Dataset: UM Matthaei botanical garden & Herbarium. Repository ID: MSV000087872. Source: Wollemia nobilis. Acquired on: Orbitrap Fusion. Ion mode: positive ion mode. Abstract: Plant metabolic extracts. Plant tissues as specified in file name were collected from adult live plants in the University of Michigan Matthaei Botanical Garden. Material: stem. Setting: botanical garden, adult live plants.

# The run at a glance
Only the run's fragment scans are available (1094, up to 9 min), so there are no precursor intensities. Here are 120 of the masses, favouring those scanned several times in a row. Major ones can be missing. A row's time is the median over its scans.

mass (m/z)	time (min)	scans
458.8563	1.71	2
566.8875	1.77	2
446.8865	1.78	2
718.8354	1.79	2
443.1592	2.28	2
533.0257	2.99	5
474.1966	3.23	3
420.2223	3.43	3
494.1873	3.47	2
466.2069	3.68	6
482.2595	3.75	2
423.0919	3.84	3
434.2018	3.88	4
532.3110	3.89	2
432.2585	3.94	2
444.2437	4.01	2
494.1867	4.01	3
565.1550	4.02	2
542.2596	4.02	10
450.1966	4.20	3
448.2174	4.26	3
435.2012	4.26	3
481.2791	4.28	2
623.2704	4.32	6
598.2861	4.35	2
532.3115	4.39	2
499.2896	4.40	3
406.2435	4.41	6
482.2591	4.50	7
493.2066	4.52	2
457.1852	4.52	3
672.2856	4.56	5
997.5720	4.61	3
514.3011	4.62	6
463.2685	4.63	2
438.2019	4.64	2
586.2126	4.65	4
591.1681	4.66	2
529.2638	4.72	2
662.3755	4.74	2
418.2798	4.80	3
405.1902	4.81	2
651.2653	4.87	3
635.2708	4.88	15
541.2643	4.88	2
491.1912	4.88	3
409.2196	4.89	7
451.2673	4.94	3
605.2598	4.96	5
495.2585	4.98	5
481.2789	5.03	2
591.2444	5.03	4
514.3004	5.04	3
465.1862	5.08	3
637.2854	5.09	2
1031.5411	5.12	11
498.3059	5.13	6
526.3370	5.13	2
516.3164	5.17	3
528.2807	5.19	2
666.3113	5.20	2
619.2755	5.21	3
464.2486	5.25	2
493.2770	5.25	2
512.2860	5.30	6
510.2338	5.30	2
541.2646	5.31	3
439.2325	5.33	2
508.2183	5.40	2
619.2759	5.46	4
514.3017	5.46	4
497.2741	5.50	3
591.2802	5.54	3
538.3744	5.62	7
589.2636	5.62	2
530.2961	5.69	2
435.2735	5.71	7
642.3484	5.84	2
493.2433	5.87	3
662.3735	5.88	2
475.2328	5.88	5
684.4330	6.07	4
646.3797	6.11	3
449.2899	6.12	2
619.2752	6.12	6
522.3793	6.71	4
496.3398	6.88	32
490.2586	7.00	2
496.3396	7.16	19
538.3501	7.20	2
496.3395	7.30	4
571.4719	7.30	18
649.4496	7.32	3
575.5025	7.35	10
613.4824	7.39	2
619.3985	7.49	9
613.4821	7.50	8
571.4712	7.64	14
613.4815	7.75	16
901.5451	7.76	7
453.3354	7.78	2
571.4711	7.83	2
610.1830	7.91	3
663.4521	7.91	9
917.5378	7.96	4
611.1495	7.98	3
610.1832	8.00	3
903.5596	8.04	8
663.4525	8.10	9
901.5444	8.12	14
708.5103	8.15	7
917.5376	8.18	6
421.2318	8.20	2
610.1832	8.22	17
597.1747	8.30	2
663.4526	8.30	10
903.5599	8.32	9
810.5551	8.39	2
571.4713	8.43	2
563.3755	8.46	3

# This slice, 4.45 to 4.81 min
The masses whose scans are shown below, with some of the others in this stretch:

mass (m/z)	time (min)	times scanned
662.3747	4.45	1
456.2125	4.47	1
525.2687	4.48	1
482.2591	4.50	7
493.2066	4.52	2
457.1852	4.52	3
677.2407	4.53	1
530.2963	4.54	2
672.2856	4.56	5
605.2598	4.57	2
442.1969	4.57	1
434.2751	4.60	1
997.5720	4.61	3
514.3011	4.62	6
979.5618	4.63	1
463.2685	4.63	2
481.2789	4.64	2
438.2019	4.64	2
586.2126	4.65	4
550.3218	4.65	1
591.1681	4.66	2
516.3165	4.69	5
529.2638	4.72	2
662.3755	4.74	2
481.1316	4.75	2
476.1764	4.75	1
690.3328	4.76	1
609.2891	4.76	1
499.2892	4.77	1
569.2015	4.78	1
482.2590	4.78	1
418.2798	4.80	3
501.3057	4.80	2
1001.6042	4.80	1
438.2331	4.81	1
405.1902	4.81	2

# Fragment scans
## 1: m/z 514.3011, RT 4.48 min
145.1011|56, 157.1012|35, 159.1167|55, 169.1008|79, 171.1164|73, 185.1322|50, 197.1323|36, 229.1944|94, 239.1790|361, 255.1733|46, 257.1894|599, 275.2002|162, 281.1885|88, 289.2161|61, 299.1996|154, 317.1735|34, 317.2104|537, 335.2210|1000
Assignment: Likely formula C26H40O9 ([M+NH4]+, ion C26H44NO9+).
Peak formulas, by exact mass: m/z 335.2210 C20H31O4+ loss of C6H13NO5; m/z 317.2104 C20H29O3+ loss of C6H15NO6; m/z 289.2161 C19H29O2+; m/z 281.1885 C20H25O+; m/z 275.2002 C18H27O2+; m/z 257.1894 C18H25O+; m/z 255.1733 C18H23O+; m/z 239.1790 C18H23+; m/z 229.1944 C17H25+; m/z 185.1322 C14H17+; m/z 171.1164 C13H15+; m/z 169.1008 C13H13+; m/z 159.1167 C12H15+; m/z 145.1011 C11H13+

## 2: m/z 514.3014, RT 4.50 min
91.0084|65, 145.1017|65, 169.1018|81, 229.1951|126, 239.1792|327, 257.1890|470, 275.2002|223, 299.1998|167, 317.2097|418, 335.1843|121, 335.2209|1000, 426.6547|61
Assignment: Likely formula C26H40O9 ([M+NH4]+, ion C26H44NO9+).
Peak formulas, by exact mass: m/z 335.2209 C20H31O4+ loss of C6H13NO5; m/z 335.1843 C19H27O5+ loss of C7H17NO4; m/z 317.2097 C20H29O3+ loss of C6H15NO6; m/z 275.2002 C18H27O2+; m/z 257.1890 C18H25O+; m/z 239.1792 C18H23+; m/z 229.1951 C17H25+; m/z 169.1018 C13H13+; m/z 145.1017 C11H13+

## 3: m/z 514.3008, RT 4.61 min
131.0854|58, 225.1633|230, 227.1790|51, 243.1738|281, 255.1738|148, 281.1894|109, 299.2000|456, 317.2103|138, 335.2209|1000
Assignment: The ion is C26H44NO9+.
Peak formulas, by exact mass: m/z 335.2209 C20H31O4+ loss of C6H13NO5; m/z 317.2103 C20H29O3+ loss of C6H15NO6; m/z 281.1894 C20H25O+; m/z 255.1738 C18H23O+; m/z 243.1738 C17H23O+; m/z 227.1790 C17H23+; m/z 225.1633 C17H21+; m/z 131.0854 C10H11+

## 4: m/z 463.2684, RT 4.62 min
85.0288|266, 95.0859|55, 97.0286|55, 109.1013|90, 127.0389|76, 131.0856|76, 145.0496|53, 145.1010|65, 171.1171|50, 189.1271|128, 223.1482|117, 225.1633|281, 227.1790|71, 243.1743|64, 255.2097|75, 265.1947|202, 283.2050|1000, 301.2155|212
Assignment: The ion is C26H39O7+.
Peak formulas, by exact mass: m/z 301.2155 C20H29O2+ loss of C6H10O5; m/z 283.2050 C20H27O+ loss of C6H12O6; m/z 265.1947 C20H25+ loss of C6H14O7; m/z 255.2097 C19H27+; m/z 243.1743 C17H23O+; m/z 227.1790 C17H23+; m/z 225.1633 C17H21+; m/z 223.1482 C17H19+; m/z 189.1271 C13H17O+; m/z 171.1171 C13H15+; m/z 145.1010 C11H13+; m/z 145.0496 C6H9O4+; m/z 131.0856 C10H11+; m/z 127.0389 C6H7O3+; m/z 109.1013 C8H13+; m/z 97.0286 C5H5O2+; m/z 95.0859 C7H11+; m/z 85.0288 C4H5O2+

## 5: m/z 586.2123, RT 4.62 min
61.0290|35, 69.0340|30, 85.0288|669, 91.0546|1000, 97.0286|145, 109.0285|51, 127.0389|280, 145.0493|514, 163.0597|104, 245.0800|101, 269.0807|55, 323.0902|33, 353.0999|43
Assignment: Likely formula C26H32O14 ([M+NH4]+, ion C26H36NO14+).
Peak formulas, by exact mass: m/z 269.0807 C16H13O4+; m/z 245.0800 C14H13O4+; m/z 163.0597 C6H11O5+; m/z 145.0493 C6H9O4+; m/z 127.0389 C6H7O3+; m/z 109.0285 C6H5O2+; m/z 97.0286 C5H5O2+; m/z 91.0546 C7H7+; m/z 85.0288 C4H5O2+

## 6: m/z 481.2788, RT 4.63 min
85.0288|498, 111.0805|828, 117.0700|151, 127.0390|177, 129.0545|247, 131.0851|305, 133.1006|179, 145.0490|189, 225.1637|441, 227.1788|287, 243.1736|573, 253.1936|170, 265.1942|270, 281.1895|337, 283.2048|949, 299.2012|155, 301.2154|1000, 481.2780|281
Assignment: Best ion formula, uncertain: C26H41O8+.
Peak formulas, by exact mass: m/z 481.2780 C26H41O8+ (precursor); m/z 301.2154 C20H29O2+ loss of C6H12O6; m/z 299.2012 C20H27O2+ loss of C6H14O6; m/z 283.2048 C20H27O+ loss of C6H14O7; m/z 253.1936 C19H25+; m/z 243.1736 C17H23O+; m/z 227.1788 C17H23+; m/z 225.1637 C17H21+; m/z 145.0490 C6H9O4+; m/z 133.1006 C10H13+; m/z 131.0851 C10H11+; m/z 129.0545 C6H9O3+; m/z 127.0390 C6H7O3+; m/z 117.0700 C9H9+; m/z 111.0805 C7H11O+; m/z 85.0288 C4H5O2+

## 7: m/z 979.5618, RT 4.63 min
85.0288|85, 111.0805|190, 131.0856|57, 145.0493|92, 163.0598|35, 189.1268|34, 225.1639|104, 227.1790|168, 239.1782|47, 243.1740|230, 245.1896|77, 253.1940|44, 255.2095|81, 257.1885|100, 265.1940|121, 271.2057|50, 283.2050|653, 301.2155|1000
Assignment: Low-mass fragments fit 131.0856 C10H11+, 111.0805 C7H11O+, 85.0288 C4H5O2+.

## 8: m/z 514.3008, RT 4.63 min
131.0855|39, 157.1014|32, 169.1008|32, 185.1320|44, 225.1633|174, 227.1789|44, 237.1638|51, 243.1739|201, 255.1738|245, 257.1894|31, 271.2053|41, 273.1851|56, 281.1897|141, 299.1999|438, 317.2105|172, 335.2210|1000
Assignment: Likely formula C26H40O9 ([M+NH4]+, ion C26H44NO9+).
Peak formulas, by exact mass: m/z 335.2210 C20H31O4+ loss of C6H13NO5; m/z 317.2105 C20H29O3+ loss of C6H15NO6; m/z 281.1897 C20H25O+; m/z 273.1851 C18H25O2+; m/z 271.2053 C19H27O+; m/z 255.1738 C18H23O+; m/z 243.1739 C17H23O+; m/z 237.1638 C18H21+; m/z 227.1789 C17H23+; m/z 225.1633 C17H21+; m/z 185.1320 C14H17+

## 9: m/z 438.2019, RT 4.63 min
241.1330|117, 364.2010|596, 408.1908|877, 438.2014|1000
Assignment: Best ion formula, uncertain: C24H28N3O5+.
Peak formulas, by exact mass: m/z 438.2014 C24H28N3O5+ (precursor); m/z 408.1908 C23H26N3O4+ loss of CH2O; m/z 364.2010 C22H26N3O2+ loss of C2H2O3; m/z 241.1330 C15H17N2O+ loss of C9H11NO4

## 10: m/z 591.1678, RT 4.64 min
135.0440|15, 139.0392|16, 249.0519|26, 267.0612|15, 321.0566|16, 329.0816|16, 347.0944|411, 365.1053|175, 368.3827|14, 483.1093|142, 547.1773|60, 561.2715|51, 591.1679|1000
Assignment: Appears at about the same time as scan 5, and together they fit one molecule, C26H32O14, as [M+NH4]+ there and [M+Na]+ here. The ion is then C26H32NaO14+.
Chance of each structure for C26H32O14 [M+Na]+: O=C(OCc1ccccc1)c1c(O)cccc1OC1OC(COC2OC(CO)C(O)C(O)C2O)C(O)C(O)C1O (in silico) (0.13); something else (0.87)
Peak formulas, by exact mass: m/z 591.1679 C26H32NaO14+ (precursor); m/z 547.1773 C25H32NaO12+ loss of CO2; m/z 483.1093 C19H24NaO13+ loss of C7H8O; m/z 365.1053 C12H22NaO11+; m/z 347.0944 C12H20NaO10+; m/z 249.0519 C14H10NaO3+; m/z 139.0392 C7H7O3+

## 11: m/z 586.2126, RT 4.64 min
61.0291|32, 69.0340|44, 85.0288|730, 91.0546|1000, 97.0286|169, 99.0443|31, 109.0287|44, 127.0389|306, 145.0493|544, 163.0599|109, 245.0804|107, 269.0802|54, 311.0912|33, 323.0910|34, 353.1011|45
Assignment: Likely formula C26H32O14 ([M+NH4]+, ion C26H36NO14+).
Peak formulas, by exact mass: m/z 269.0802 C16H13O4+; m/z 245.0804 C14H13O4+; m/z 163.0599 C6H11O5+; m/z 145.0493 C6H9O4+; m/z 127.0389 C6H7O3+; m/z 109.0287 C6H5O2+; m/z 97.0286 C5H5O2+; m/z 91.0546 C7H7+; m/z 85.0288 C4H5O2+; m/z 69.0340 C4H5O+

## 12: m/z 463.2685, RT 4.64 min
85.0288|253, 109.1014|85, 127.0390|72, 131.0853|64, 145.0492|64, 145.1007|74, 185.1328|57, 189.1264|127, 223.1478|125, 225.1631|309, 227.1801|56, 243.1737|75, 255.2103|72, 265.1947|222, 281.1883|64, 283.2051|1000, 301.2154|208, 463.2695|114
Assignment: The ion is C26H39O7+.
Peak formulas, by exact mass: m/z 463.2695 C26H39O7+ (precursor); m/z 301.2154 C20H29O2+ loss of C6H10O5; m/z 283.2051 C20H27O+ loss of C6H12O6; m/z 281.1883 C20H25O+ loss of C6H14O6; m/z 265.1947 C20H25+ loss of C6H14O7; m/z 255.2103 C19H27+; m/z 243.1737 C17H23O+; m/z 227.1801 C17H23+; m/z 225.1631 C17H21+; m/z 223.1478 C17H19+; m/z 189.1264 C13H17O+; m/z 185.1328 C14H17+; m/z 145.1007 C11H13+; m/z 145.0492 C6H9O4+; m/z 131.0853 C10H11+; m/z 127.0390 C6H7O3+; m/z 109.1014 C8H13+; m/z 85.0288 C4H5O2+

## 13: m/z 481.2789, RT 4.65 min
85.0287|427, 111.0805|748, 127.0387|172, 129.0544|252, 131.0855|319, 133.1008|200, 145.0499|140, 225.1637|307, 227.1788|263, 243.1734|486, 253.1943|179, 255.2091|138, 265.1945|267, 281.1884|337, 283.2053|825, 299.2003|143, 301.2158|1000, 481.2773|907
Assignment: Best ion formula, uncertain: C26H41O8+.
Peak formulas, by exact mass: m/z 481.2773 C26H41O8+ (precursor); m/z 301.2158 C20H29O2+ loss of C6H12O6; m/z 299.2003 C20H27O2+ loss of C6H14O6; m/z 283.2053 C20H27O+ loss of C6H14O7; m/z 255.2091 C19H27+; m/z 253.1943 C19H25+; m/z 243.1734 C17H23O+; m/z 227.1788 C17H23+; m/z 225.1637 C17H21+; m/z 145.0499 C6H9O4+; m/z 133.1008 C10H13+; m/z 131.0855 C10H11+; m/z 129.0544 C6H9O3+; m/z 127.0387 C6H7O3+; m/z 111.0805 C7H11O+; m/z 85.0287 C4H5O2+

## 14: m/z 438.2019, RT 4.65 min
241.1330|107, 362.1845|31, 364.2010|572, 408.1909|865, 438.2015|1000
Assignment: Best ion formula, uncertain: C24H28N3O5+.
Peak formulas, by exact mass: m/z 438.2015 C24H28N3O5+ (precursor); m/z 408.1909 C23H26N3O4+ loss of CH2O; m/z 364.2010 C22H26N3O2+ loss of C2H2O3; m/z 241.1330 C15H17N2O+ loss of C9H11NO4

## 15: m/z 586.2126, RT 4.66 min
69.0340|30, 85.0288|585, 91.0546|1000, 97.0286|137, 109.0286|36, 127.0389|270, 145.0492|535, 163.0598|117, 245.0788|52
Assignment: Likely formula C26H32O14 ([M+NH4]+, ion C26H36NO14+).
Peak formulas, by exact mass: m/z 163.0598 C6H11O5+; m/z 145.0492 C6H9O4+; m/z 127.0389 C6H7O3+; m/z 97.0286 C5H5O2+; m/z 91.0546 C7H7+; m/z 85.0288 C4H5O2+

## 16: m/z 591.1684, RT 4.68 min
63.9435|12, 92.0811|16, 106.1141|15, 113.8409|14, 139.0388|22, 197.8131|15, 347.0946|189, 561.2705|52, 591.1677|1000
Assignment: Appears at about the same time as scan 5, and the two masses fit one molecule, C26H32O14, as [M+NH4]+ there and [M+Na]+ here. So this ion is probably C26H32NaO14+.
Chance of each structure for C26H32O14 [M+Na]+: OCC1OC(OCC2OC(Oc3c(O)cc(O)cc3C=Cc3ccc(O)cc3)C(O)C(O)C2O)C(O)C(O)C1O (0.12); something else (0.88)
Peak formulas, by exact mass: m/z 591.1677 C26H32NaO14+ (precursor); m/z 347.0946 C12H20NaO10+; m/z 139.0388 C7H7O3+

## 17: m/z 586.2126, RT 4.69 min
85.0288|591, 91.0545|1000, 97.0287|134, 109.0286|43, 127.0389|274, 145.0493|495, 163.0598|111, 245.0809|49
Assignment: Likely formula C26H32O14 ([M+NH4]+, ion C26H36NO14+).
Peak formulas, by exact mass: m/z 245.0809 C14H13O4+; m/z 163.0598 C6H11O5+; m/z 145.0493 C6H9O4+; m/z 127.0389 C6H7O3+; m/z 109.0286 C6H5O2+; m/z 97.0287 C5H5O2+; m/z 91.0545 C7H7+; m/z 85.0288 C4H5O2+

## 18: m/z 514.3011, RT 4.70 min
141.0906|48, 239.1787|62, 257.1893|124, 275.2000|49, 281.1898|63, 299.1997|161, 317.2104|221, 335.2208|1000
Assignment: Likely formula C26H40O9 ([M+NH4]+, ion C26H44NO9+).
Peak formulas, by exact mass: m/z 335.2208 C20H31O4+ loss of C6H13NO5; m/z 317.2104 C20H29O3+ loss of C6H15NO6; m/z 281.1898 C20H25O+; m/z 275.2000 C18H27O2+; m/z 257.1893 C18H25O+; m/z 239.1787 C18H23+; m/z 141.0906 C8H13O2+

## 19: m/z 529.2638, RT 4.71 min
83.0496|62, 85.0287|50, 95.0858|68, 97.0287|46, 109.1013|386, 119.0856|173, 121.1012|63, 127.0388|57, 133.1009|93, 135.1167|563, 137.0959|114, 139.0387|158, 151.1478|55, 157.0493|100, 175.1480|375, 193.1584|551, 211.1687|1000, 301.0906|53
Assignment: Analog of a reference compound (CC1=CC(=O)CC(C)(C)C1CCC(C)OC1OC(COC(=O)c2cc(O)c(O)c(O)c2)C(O)C(O)C1O); mass difference +4.0313, +H4. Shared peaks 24, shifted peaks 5. Ion C26H41O11+, neutral C26H40O11. Probably four more hydrogens; the site is not known. The formula is firmer than the structure.
Peak formulas, by exact mass: m/z 301.0906 C13H17O8+; m/z 211.1687 C13H23O2+; m/z 193.1584 C13H21O+; m/z 175.1480 C13H19+; m/z 157.0493 C7H9O4+; m/z 151.1478 C11H19+; m/z 137.0959 C9H13O+; m/z 135.1167 C10H15+; m/z 133.1009 C10H13+; m/z 127.0388 C6H7O3+; m/z 121.1012 C9H13+; m/z 119.0856 C9H11+; m/z 109.1013 C8H13+; m/z 97.0287 C5H5O2+; m/z 95.0858 C7H11+; m/z 85.0287 C4H5O2+; m/z 83.0496 C5H7O+

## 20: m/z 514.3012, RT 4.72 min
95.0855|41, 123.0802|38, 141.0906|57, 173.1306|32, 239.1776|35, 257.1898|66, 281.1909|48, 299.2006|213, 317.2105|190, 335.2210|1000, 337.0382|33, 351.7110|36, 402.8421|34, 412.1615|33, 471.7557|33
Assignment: Likely formula C26H40O9 ([M+NH4]+, ion C26H44NO9+).
Peak formulas, by exact mass: m/z 335.2210 C20H31O4+ loss of C6H13NO5; m/z 317.2105 C20H29O3+ loss of C6H15NO6; m/z 281.1909 C20H25O+; m/z 257.1898 C18H25O+; m/z 141.0906 C8H13O2+; m/z 95.0855 C7H11+

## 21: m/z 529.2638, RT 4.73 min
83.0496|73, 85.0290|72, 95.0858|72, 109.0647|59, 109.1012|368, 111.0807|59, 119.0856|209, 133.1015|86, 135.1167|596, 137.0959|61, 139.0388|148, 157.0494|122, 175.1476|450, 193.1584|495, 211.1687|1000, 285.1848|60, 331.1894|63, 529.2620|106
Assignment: The ion is C26H41O11+.
Peak formulas, by exact mass: m/z 529.2620 C26H41O11+ (precursor); m/z 331.1894 C20H27O4+ loss of C6H14O7; m/z 285.1848 C19H25O2+; m/z 211.1687 C13H23O2+; m/z 193.1584 C13H21O+; m/z 175.1476 C13H19+; m/z 157.0494 C7H9O4+; m/z 139.0388 C7H7O3+; m/z 137.0959 C9H13O+; m/z 135.1167 C10H15+; m/z 133.1015 C10H13+; m/z 119.0856 C9H11+; m/z 111.0807 C7H11O+; m/z 109.1012 C8H13+; m/z 109.0647 C7H9O+; m/z 95.0858 C7H11+; m/z 85.0290 C4H5O2+; m/z 83.0496 C5H7O+

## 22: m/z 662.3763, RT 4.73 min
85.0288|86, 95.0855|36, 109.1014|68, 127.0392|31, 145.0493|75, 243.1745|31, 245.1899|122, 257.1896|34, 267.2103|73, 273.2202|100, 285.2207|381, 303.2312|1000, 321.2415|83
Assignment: Likely formula C32H52O13 ([M+NH4]+, ion C32H56NO13+).
Peak formulas, by exact mass: m/z 321.2415 C20H33O3+; m/z 303.2312 C20H31O2+; m/z 285.2207 C20H29O+; m/z 273.2202 C19H29O+; m/z 267.2103 C20H27+; m/z 245.1899 C17H25O+; m/z 145.0493 C6H9O4+; m/z 109.1014 C8H13+; m/z 85.0288 C4H5O2+

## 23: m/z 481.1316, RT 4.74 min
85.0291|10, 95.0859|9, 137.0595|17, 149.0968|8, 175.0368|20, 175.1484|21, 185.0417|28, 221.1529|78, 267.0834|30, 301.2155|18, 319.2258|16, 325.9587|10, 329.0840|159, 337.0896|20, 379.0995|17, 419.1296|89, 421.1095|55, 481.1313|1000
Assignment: Likely formula C20H26O12 ([M+Na]+, ion C20H26NaO12+). Class: Saccharolipids.
Chance of each structure for C20H26O12 [M+Na]+: COC(=O)c1ccc(OC2OC(COC(=O)CC(C)(O)CC(=O)O)C(O)C(O)C2O)cc1 (in silico) (0.09); COC(=O)c1ccccc1OC1OC(COC(=O)CC(C)(O)CC(=O)O)C(O)C(O)C1O (in silico) (0.05); something else (0.86)
Peak formulas, by exact mass: m/z 481.1313 C20H26NaO12+ (precursor); m/z 421.1095 C18H22NaO10+ loss of C2H4O2; m/z 419.1296 C19H24NaO9+ loss of CH2O3; m/z 379.0995 C16H20NaO9+ loss of C4H6O3; m/z 337.0896 C14H18NaO8+ loss of C6H8O4; m/z 329.0840 C12H18NaO9+ loss of C8H8O3; m/z 267.0834 C11H16NaO6+; m/z 221.1529 C14H21O2+; m/z 185.0417 C6H10NaO5+; m/z 175.1484 C13H19+; m/z 175.0368 C8H8NaO3+; m/z 149.0968 C10H13O+; m/z 137.0595 C8H9O2+; m/z 95.0859 C7H11+; m/z 85.0291 C4H5O2+

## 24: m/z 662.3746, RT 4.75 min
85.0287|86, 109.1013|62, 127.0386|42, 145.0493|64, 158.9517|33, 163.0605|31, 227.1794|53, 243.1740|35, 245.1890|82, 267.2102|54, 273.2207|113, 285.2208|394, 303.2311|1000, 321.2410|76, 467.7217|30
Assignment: Likely formula C32H52O13 ([M+NH4]+, ion C32H56NO13+).
Peak formulas, by exact mass: m/z 321.2410 C20H33O3+; m/z 303.2311 C20H31O2+; m/z 285.2208 C20H29O+; m/z 273.2207 C19H29O+; m/z 267.2102 C20H27+; m/z 245.1890 C17H25O+; m/z 227.1794 C17H23+; m/z 145.0493 C6H9O4+; m/z 127.0386 C6H7O3+; m/z 109.1013 C8H13+; m/z 85.0287 C4H5O2+

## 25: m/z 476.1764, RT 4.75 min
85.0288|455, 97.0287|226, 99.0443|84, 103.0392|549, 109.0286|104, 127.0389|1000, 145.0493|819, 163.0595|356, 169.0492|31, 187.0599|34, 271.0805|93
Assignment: Appears at about the same time as scan 23, and together they fit one molecule, C20H26O12, as [M+Na]+ there and [M+NH4]+ here. That would make the ion C20H30NO12+.
Chance of each structure for C20H26O12 [M+NH4]+: COC(=O)c1ccccc1OC1OC(COC(=O)CC(C)(O)CC(=O)O)C(O)C(O)C1O (in silico) (0.11); COC(=O)c1ccc(OC2OC(COC(=O)CC(C)(O)CC(=O)O)C(O)C(O)C2O)cc1 (in silico) (0.07); something else (0.82)
Peak formulas, by exact mass: m/z 271.0805 C12H15O7+; m/z 163.0595 C6H11O5+; m/z 145.0493 C6H9O4+; m/z 127.0389 C6H7O3+; m/z 109.0286 C6H5O2+; m/z 103.0392 C4H7O3+; m/z 99.0443 C5H7O2+; m/z 97.0287 C5H5O2+; m/z 85.0288 C4H5O2+

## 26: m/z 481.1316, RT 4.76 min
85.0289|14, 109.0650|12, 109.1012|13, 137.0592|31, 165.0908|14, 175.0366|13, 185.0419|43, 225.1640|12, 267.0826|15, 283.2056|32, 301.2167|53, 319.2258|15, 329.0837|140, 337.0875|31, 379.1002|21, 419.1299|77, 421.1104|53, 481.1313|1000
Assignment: Likely formula C20H26O12 ([M+Na]+, ion C20H26NaO12+). Class: Saccharolipids.
Chance of each structure for C20H26O12 [M+Na]+: COC(=O)c1ccc(OC2OC(COC(=O)CC(C)(O)CC(=O)O)C(O)C(O)C2O)cc1 (in silico) (0.09); COC(=O)c1ccccc1OC1OC(COC(=O)CC(C)(O)CC(=O)O)C(O)C(O)C1O (in silico) (0.05); something else (0.86)
Peak formulas, by exact mass: m/z 481.1313 C20H26NaO12+ (precursor); m/z 421.1104 C18H22NaO10+ loss of C2H4O2; m/z 419.1299 C19H24NaO9+ loss of CH2O3; m/z 337.0875 C14H18NaO8+ loss of C6H8O4; m/z 329.0837 C12H18NaO9+ loss of C8H8O3; m/z 267.0826 C11H16NaO6+; m/z 185.0419 C6H10NaO5+; m/z 175.0366 C8H8NaO3+; m/z 165.0908 C10H13O2+; m/z 137.0592 C8H9O2+; m/z 109.1012 C8H13+; m/z 109.0650 C7H9O+; m/z 85.0289 C4H5O2+

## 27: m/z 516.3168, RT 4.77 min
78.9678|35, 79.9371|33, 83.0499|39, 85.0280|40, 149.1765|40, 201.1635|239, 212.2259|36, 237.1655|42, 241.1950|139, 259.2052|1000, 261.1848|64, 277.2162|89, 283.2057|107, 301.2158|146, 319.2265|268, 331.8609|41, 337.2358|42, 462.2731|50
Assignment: Best ion formula, uncertain: C26H46NO9+.
Chance of each structure for C26H42O9 [M+NH4]+: CC1(C(O)CO)C=C2CCC3C(C)(COC4OC(CO)C(O)C(O)C4O)CC(=O)CC3(C)C2CC1 (0.13); CC1(C(O)CO)C=C2CCC3C(C)(C)C(OC4OC(CO)C(O)C(O)C4O)C(=O)CC3(C)C2CC1 (0.07); CC1(C(=O)COC2OC(CO)C(O)C(O)C2O)C=C2CCC3C(C)(C)C(O)C(O)CC3(C)C2CC1 (0.06); something else (0.74)
Peak formulas, by exact mass: m/z 337.2358 C20H33O4+ loss of C6H13NO5; m/z 319.2265 C20H31O3+ loss of C6H15NO6; m/z 283.2057 C20H27O+; m/z 277.2162 C18H29O2+; m/z 261.1848 C17H25O2+; m/z 259.2052 C18H27O+; m/z 241.1950 C18H25+; m/z 201.1635 C15H21+

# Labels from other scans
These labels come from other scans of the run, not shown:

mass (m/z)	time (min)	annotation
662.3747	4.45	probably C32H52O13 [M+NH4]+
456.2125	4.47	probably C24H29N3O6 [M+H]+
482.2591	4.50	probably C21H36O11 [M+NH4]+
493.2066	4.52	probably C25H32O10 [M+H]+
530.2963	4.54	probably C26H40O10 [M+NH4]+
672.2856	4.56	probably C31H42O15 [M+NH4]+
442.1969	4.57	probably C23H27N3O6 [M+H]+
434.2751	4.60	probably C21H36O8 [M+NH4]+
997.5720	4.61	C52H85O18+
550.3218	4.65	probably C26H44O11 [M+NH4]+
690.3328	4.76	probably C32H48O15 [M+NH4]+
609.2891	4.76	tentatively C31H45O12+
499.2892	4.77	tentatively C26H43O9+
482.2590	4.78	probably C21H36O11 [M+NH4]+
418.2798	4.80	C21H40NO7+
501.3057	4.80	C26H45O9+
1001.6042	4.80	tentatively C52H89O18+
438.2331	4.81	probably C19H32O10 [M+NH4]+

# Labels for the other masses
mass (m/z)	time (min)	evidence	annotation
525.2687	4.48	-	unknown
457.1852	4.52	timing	probably [M+H-2H2O]+ of the molecule that gives 493.2066 (C25H32O10)
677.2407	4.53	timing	probably [M+Na]+ of the molecule that gives 672.2856 (C31H42O15)
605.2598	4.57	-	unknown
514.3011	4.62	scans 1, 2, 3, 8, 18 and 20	probably C26H40O9 [M+NH4]+
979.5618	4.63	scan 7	unknown
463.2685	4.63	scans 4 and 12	C26H39O7+
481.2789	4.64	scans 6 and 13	tentatively C26H41O8+
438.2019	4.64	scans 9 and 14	tentatively C24H28N3O5+
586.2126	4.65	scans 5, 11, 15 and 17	probably C26H32O14 [M+NH4]+
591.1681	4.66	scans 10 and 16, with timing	probably [M+Na]+ of the molecule that gives 586.2126 (C26H32O14)
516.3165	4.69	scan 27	tentatively C26H46NO9+
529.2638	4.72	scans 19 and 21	C26H41O11+
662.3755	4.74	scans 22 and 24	probably C32H52O13 [M+NH4]+
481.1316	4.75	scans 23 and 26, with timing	probably [M+Na]+ of the molecule that gives 476.1764 (C20H26O12)
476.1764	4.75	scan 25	probably C20H26O12 [M+NH4]+
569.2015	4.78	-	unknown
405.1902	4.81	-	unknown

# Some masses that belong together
- At 4.52 min, 2 masses probably come from one molecule, C25H32O10: 493.2066 [M+H]+ and 457.1852 [M+H-2H2O]+.
- At 4.56 min, 2 masses probably come from one molecule, C31H42O15: 672.2856 [M+NH4]+ and 677.2407 [M+Na]+.
- At 4.65 min, 2 masses probably come from one molecule, C26H32O14: 586.2126 [M+NH4]+ and 591.1681 [M+Na]+.
- At 4.75 min, 2 masses probably come from one molecule, C20H26O12: 476.1764 [M+NH4]+ and 481.1316 [M+Na]+.